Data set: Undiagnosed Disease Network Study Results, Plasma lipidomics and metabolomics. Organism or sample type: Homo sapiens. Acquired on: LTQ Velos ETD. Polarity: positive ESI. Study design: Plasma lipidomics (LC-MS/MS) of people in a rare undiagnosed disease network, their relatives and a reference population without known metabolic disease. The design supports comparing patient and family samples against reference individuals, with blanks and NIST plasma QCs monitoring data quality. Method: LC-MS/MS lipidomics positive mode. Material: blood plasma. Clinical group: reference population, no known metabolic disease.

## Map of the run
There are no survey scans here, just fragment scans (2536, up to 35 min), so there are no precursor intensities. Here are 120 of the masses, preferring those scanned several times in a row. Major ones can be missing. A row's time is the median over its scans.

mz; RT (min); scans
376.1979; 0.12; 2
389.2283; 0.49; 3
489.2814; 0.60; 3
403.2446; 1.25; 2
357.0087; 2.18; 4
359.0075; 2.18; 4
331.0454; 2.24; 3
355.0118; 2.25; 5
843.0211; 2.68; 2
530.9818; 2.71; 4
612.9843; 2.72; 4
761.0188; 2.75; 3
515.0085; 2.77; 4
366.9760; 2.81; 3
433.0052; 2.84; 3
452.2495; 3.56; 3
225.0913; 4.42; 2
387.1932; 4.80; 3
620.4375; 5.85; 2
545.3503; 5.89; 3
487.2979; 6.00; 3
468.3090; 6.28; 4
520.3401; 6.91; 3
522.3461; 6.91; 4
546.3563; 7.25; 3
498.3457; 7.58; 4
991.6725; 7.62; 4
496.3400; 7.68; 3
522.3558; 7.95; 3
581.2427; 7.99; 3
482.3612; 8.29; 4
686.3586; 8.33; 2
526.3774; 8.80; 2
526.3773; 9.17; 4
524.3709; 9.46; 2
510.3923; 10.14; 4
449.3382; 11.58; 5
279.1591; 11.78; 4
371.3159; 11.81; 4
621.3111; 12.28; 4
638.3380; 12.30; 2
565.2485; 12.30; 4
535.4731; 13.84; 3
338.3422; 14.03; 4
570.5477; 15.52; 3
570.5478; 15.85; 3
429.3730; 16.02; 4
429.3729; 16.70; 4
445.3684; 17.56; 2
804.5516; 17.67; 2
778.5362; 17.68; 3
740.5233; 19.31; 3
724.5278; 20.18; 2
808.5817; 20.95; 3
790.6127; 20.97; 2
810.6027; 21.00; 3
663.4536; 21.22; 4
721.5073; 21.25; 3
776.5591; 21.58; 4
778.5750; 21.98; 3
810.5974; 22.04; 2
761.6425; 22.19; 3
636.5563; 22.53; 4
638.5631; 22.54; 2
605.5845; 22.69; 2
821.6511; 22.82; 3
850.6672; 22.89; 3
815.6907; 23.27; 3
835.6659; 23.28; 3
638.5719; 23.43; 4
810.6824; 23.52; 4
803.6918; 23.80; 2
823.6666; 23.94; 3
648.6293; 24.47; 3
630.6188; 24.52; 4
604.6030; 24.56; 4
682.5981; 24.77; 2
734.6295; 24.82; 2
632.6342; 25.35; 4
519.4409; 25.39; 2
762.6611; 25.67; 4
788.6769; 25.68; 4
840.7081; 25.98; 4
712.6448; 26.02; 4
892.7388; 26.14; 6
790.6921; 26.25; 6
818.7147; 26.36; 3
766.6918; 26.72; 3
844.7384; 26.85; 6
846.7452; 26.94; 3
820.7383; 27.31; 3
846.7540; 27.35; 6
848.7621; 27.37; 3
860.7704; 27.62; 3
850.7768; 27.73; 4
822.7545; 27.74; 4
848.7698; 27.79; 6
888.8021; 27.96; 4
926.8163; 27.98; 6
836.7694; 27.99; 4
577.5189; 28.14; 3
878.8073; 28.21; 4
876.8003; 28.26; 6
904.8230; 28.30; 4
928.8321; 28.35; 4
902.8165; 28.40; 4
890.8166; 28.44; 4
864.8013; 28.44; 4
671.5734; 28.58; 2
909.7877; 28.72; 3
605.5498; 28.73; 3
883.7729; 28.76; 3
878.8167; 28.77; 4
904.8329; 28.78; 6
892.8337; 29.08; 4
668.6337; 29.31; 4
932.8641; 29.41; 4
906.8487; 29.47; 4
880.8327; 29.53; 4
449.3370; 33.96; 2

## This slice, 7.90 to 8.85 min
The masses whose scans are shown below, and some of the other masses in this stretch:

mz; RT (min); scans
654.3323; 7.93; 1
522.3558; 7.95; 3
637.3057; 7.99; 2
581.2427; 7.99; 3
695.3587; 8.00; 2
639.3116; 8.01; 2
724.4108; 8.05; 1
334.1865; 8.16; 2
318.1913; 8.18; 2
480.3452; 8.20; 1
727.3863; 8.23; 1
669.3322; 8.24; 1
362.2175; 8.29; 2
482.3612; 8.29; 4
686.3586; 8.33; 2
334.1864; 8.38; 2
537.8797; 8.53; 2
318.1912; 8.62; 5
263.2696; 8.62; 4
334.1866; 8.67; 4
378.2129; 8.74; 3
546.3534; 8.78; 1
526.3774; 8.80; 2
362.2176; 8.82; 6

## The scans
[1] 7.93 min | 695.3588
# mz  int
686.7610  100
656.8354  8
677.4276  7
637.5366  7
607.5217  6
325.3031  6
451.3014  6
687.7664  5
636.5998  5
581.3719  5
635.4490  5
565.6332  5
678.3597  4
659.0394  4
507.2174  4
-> Ion formula probably C35H57N2O8P2+. Another ion of the same compound would help confirm this. Much of the strong signal is not assigned to this ion.

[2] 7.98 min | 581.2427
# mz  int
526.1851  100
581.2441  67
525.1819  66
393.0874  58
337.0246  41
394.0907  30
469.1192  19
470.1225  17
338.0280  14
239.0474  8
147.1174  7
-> Precursor loses C4H8 to 525.1819. Fragments with one fitting formula: 147.1174 C11H15+.

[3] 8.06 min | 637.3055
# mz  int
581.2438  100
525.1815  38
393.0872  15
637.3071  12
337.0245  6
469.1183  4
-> Ion formula probably C33H51O8P2+. Another ion of the same compound would help confirm this.
Peak assignments:
- 337.0245: C11H15O8P2+
- 393.0872: C15H23O8P2+
- 469.1183: C21H27O8P2+
- 525.1815: C25H35O8P2+
- 581.2438: C29H43O8P2+
- 637.3071: C33H51O8P2+ (precursor)

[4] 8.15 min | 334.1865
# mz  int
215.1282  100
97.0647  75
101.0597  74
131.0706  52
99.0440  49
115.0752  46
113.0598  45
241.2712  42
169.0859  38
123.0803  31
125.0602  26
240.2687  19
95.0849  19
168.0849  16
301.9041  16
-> Ion C15H28NO7+, likely [M+NH4]+ of C15H24O7; structure open. This scan alone may not settle the call.
Peak assignments:
- 95.0849: C7H11+
- 97.0647: C6H9O+
- 99.0440: C5H7O2+
- 101.0597: C5H9O2+
- 113.0598: C6H9O2+
- 115.0752: C6H11O2+
- 123.0803: C8H11O+
- 125.0602: C7H9O2+
- 131.0706: C6H11O3+
- 169.0859: C9H13O3+
- 215.1282: C11H19O4+

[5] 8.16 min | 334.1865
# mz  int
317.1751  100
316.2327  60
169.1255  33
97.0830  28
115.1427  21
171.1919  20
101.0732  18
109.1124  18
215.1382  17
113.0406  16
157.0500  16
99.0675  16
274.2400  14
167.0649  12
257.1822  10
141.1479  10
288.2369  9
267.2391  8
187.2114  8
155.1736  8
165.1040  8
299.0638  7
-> Ion formula probably C15H28NO7+. This scan alone may not settle the call.

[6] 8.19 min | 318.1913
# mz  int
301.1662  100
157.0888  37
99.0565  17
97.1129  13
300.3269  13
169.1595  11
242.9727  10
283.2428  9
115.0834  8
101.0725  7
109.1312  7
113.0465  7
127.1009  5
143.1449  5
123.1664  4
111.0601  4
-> Ion formula C15H28NO6+; adduct and structure open. This scan alone may not settle the call.
Peak assignments:
- 157.0888: C11H11N+•
- 169.1595: C11H21O+
- 301.1662: C15H25O6+

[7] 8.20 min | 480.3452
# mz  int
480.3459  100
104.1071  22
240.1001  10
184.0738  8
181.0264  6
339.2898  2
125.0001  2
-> Ion C24H51NO6P+, likely [M+H]+ of C24H50NO6P; structure open. Class: Glycerophospholipids.
Peak assignments:
- 104.1071: C5H14NO+
- 125.0001: C2H6O4P+
- 181.0264: C5H10O5P+
- 184.0738: C5H15NO4P+
- 240.1001: C8H19NO5P+
- 339.2898: C21H39O3+
- 480.3459: C24H51NO6P+ (precursor)

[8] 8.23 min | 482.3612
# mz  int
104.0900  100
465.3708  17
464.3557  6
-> Ion formula C24H53NO6P+; adduct and structure open. This scan alone may not settle the call.

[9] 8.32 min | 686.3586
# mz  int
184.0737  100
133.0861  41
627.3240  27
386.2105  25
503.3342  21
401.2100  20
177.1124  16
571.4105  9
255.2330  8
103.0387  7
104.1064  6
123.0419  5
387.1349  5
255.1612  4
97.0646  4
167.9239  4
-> Fragments with one fitting formula: 133.0861 C6H13O3+, 103.0387 C4H7O3+.

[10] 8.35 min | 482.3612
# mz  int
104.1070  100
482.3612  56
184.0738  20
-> Likely the lipid LPC O-16:0 (C24H52NO6P, [M+H]+).
Peak assignments:
- 104.1070: C5H14NO+
- 184.0738: C5H15NO4P+
- 482.3612: C24H53NO6P+ (precursor)

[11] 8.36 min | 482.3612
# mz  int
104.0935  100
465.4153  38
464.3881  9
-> Ion formula C24H53NO6P+; adduct and structure open. This scan alone may not settle the call. Much of the strong signal is not assigned to this ion.

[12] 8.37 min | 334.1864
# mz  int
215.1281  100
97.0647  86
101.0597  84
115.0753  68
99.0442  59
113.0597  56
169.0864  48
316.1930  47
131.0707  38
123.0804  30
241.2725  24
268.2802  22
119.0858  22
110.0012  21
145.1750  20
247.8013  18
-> Ion formula probably C15H28NO7+. This spectrum alone may not be enough to confirm it.
Peak assignments:
- 97.0647: C6H9O+
- 99.0442: C5H7O2+
- 101.0597: C5H9O2+
- 113.0597: C6H9O2+
- 115.0753: C6H11O2+
- 119.0858: C9H11+
- 123.0804: C8H11O+
- 131.0707: C6H11O3+
- 169.0864: C9H13O3+
- 215.1281: C11H19O4+

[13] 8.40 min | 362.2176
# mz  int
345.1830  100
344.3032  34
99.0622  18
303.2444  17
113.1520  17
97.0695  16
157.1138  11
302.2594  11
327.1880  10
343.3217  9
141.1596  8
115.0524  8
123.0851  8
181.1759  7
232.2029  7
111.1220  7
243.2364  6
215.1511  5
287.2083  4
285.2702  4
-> Ion formula C17H32NO7+; adduct and structure open. This scan alone may not settle the call.

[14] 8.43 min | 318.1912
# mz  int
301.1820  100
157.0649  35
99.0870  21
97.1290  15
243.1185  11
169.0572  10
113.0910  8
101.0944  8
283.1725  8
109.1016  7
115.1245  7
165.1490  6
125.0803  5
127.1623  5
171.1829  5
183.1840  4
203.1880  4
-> Ion formula probably C15H28NO6+. This scan alone may not settle the call.

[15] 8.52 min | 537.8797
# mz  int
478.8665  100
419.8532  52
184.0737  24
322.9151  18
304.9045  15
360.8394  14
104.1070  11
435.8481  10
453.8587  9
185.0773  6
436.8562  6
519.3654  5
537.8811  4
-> Reads as inorganic or metal-containing ion.

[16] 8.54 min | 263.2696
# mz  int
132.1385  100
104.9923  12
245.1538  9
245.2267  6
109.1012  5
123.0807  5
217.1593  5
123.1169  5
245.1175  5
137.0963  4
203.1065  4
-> Ion formula probably C14H35N2O2+.
Peak assignments:
- 109.1012: C8H13+
- 123.1169: C9H15+
- 132.1385: C7H18NO+

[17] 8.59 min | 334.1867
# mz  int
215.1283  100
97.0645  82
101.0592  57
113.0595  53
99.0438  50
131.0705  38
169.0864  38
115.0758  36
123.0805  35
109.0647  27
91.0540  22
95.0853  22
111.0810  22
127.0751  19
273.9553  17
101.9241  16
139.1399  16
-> Ion formula probably C15H28NO7+. This spectrum alone may not be enough to confirm it.
Peak assignments:
- 91.0540: C7H7+
- 95.0853: C7H11+
- 97.0645: C6H9O+
- 99.0438: C5H7O2+
- 101.0592: C5H9O2+
- 109.0647: C7H9O+
- 111.0810: C7H11O+
- 113.0595: C6H9O2+
- 115.0758: C6H11O2+
- 123.0805: C8H11O+
- 127.0751: C7H11O2+
- 131.0705: C6H11O3+
- 169.0864: C9H13O3+
- 215.1283: C11H19O4+

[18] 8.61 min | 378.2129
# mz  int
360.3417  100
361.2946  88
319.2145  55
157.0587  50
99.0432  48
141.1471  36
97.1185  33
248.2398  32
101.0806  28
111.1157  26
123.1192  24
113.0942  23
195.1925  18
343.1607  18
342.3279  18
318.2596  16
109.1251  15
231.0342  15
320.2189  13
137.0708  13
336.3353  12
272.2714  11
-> Ion formula probably C17H32NO8+. This scan alone may not settle the call.

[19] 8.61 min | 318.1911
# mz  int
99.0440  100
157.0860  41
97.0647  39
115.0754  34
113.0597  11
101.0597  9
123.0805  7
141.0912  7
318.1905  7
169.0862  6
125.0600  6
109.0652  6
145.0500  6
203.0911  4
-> Ion C15H28NO6+, likely [M+NH4]+ of C15H24O6; structure open.
Chance of each structure for C15H24O6 [M+NH4]+:
- CC=COC1C(C2COC(C)(C)O2)OC2OC(C)(C)OC21: 0.11
- something else: 0.89
Peak assignments:
- 97.0647: C6H9O+
- 99.0440: C5H7O2+
- 101.0597: C5H9O2+
- 109.0652: C7H9O+
- 113.0597: C6H9O2+
- 115.0754: C6H11O2+
- 123.0805: C8H11O+
- 125.0600: C7H9O2+
- 141.0912: C8H13O2+
- 145.0500: C6H9O4+
- 157.0860: C8H13O3+
- 169.0862: C9H13O3+
- 203.0911: C9H15O5+
- 318.1905: C15H28NO6+ (precursor)

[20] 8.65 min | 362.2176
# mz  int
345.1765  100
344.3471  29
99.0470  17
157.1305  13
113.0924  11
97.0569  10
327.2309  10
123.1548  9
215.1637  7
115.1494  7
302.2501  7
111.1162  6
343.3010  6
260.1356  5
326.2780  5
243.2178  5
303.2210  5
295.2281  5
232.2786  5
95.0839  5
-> Ion formula C17H32NO7+; adduct and structure open. This scan alone may not settle the call.

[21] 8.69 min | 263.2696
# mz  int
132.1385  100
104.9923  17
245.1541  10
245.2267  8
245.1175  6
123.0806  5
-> Ion formula probably C14H35N2O2+.
Peak assignments:
- 132.1385: C7H18NO+

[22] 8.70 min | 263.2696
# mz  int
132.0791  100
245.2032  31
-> Ion formula probably C14H35N2O2+. This scan alone may not settle the call. Much of the strong signal is not assigned to this ion.

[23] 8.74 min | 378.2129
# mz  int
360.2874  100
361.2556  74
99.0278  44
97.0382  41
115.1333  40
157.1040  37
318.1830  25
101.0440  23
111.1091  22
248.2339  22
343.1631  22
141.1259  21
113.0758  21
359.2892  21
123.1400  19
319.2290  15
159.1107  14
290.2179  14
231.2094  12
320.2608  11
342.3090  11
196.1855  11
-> Ion formula probably C17H32NO8+. This scan alone may not settle the call.

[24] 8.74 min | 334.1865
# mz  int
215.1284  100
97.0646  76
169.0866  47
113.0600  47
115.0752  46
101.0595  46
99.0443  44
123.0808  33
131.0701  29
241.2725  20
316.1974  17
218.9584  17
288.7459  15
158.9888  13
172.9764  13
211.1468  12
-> Ion formula probably C15H28NO7+. This spectrum alone may not be enough to confirm it.
Peak assignments:
- 97.0646: C6H9O+
- 99.0443: C5H7O2+
- 101.0595: C5H9O2+
- 113.0600: C6H9O2+
- 115.0752: C6H11O2+
- 123.0808: C8H11O+
- 131.0701: C6H11O3+
- 169.0866: C9H13O3+
- 215.1284: C11H19O4+

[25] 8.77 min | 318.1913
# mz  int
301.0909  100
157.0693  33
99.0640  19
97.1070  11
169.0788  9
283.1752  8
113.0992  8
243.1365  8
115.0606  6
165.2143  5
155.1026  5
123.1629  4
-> Ion formula C15H28NO6+; adduct and structure open. This scan alone may not settle the call. Much of the strong signal is not assigned to this ion.

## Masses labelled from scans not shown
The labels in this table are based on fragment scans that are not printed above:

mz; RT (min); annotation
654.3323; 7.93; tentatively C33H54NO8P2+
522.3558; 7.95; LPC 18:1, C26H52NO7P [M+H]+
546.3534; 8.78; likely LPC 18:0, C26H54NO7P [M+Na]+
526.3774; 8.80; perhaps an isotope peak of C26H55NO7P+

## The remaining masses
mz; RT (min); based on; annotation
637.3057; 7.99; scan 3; tentatively C33H51O8P2+
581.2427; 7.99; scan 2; not assigned
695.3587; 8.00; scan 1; tentatively C35H57N2O8P2+ (the spectrum may be mixed)
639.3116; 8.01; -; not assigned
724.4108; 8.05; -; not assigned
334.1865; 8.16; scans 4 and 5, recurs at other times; probably C15H24O7 [M+NH4]+ (perhaps background, or a peak's tail)
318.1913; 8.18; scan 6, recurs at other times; probably C15H28NO6+ (perhaps background, or a peak's tail)
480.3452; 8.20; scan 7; probably C24H50NO6P [M+H]+
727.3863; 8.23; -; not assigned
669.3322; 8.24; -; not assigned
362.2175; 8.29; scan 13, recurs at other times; probably C17H32NO7+ (perhaps background, or a peak's tail)
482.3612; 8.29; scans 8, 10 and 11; likely LPC O-16:0, C24H52NO6P [M+H]+
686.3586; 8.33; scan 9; not assigned
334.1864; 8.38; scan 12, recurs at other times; tentatively C15H28NO7+ (perhaps background, or a peak's tail)
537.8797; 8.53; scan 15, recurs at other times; probably an inorganic or metal-containing ion (perhaps background, or a peak's tail)
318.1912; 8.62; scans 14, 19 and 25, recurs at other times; probably C15H24O6 [M+NH4]+ (perhaps background, or a peak's tail)
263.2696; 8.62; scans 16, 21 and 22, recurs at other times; tentatively C14H35N2O2+ (perhaps background, or a peak's tail)
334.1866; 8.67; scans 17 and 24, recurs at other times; tentatively C15H28NO7+ (perhaps background, or a peak's tail)
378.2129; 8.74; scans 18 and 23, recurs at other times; tentatively C17H32NO8+ (perhaps background, or a peak's tail)
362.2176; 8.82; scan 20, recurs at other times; probably C17H32NO7+ (perhaps background, or a peak's tail)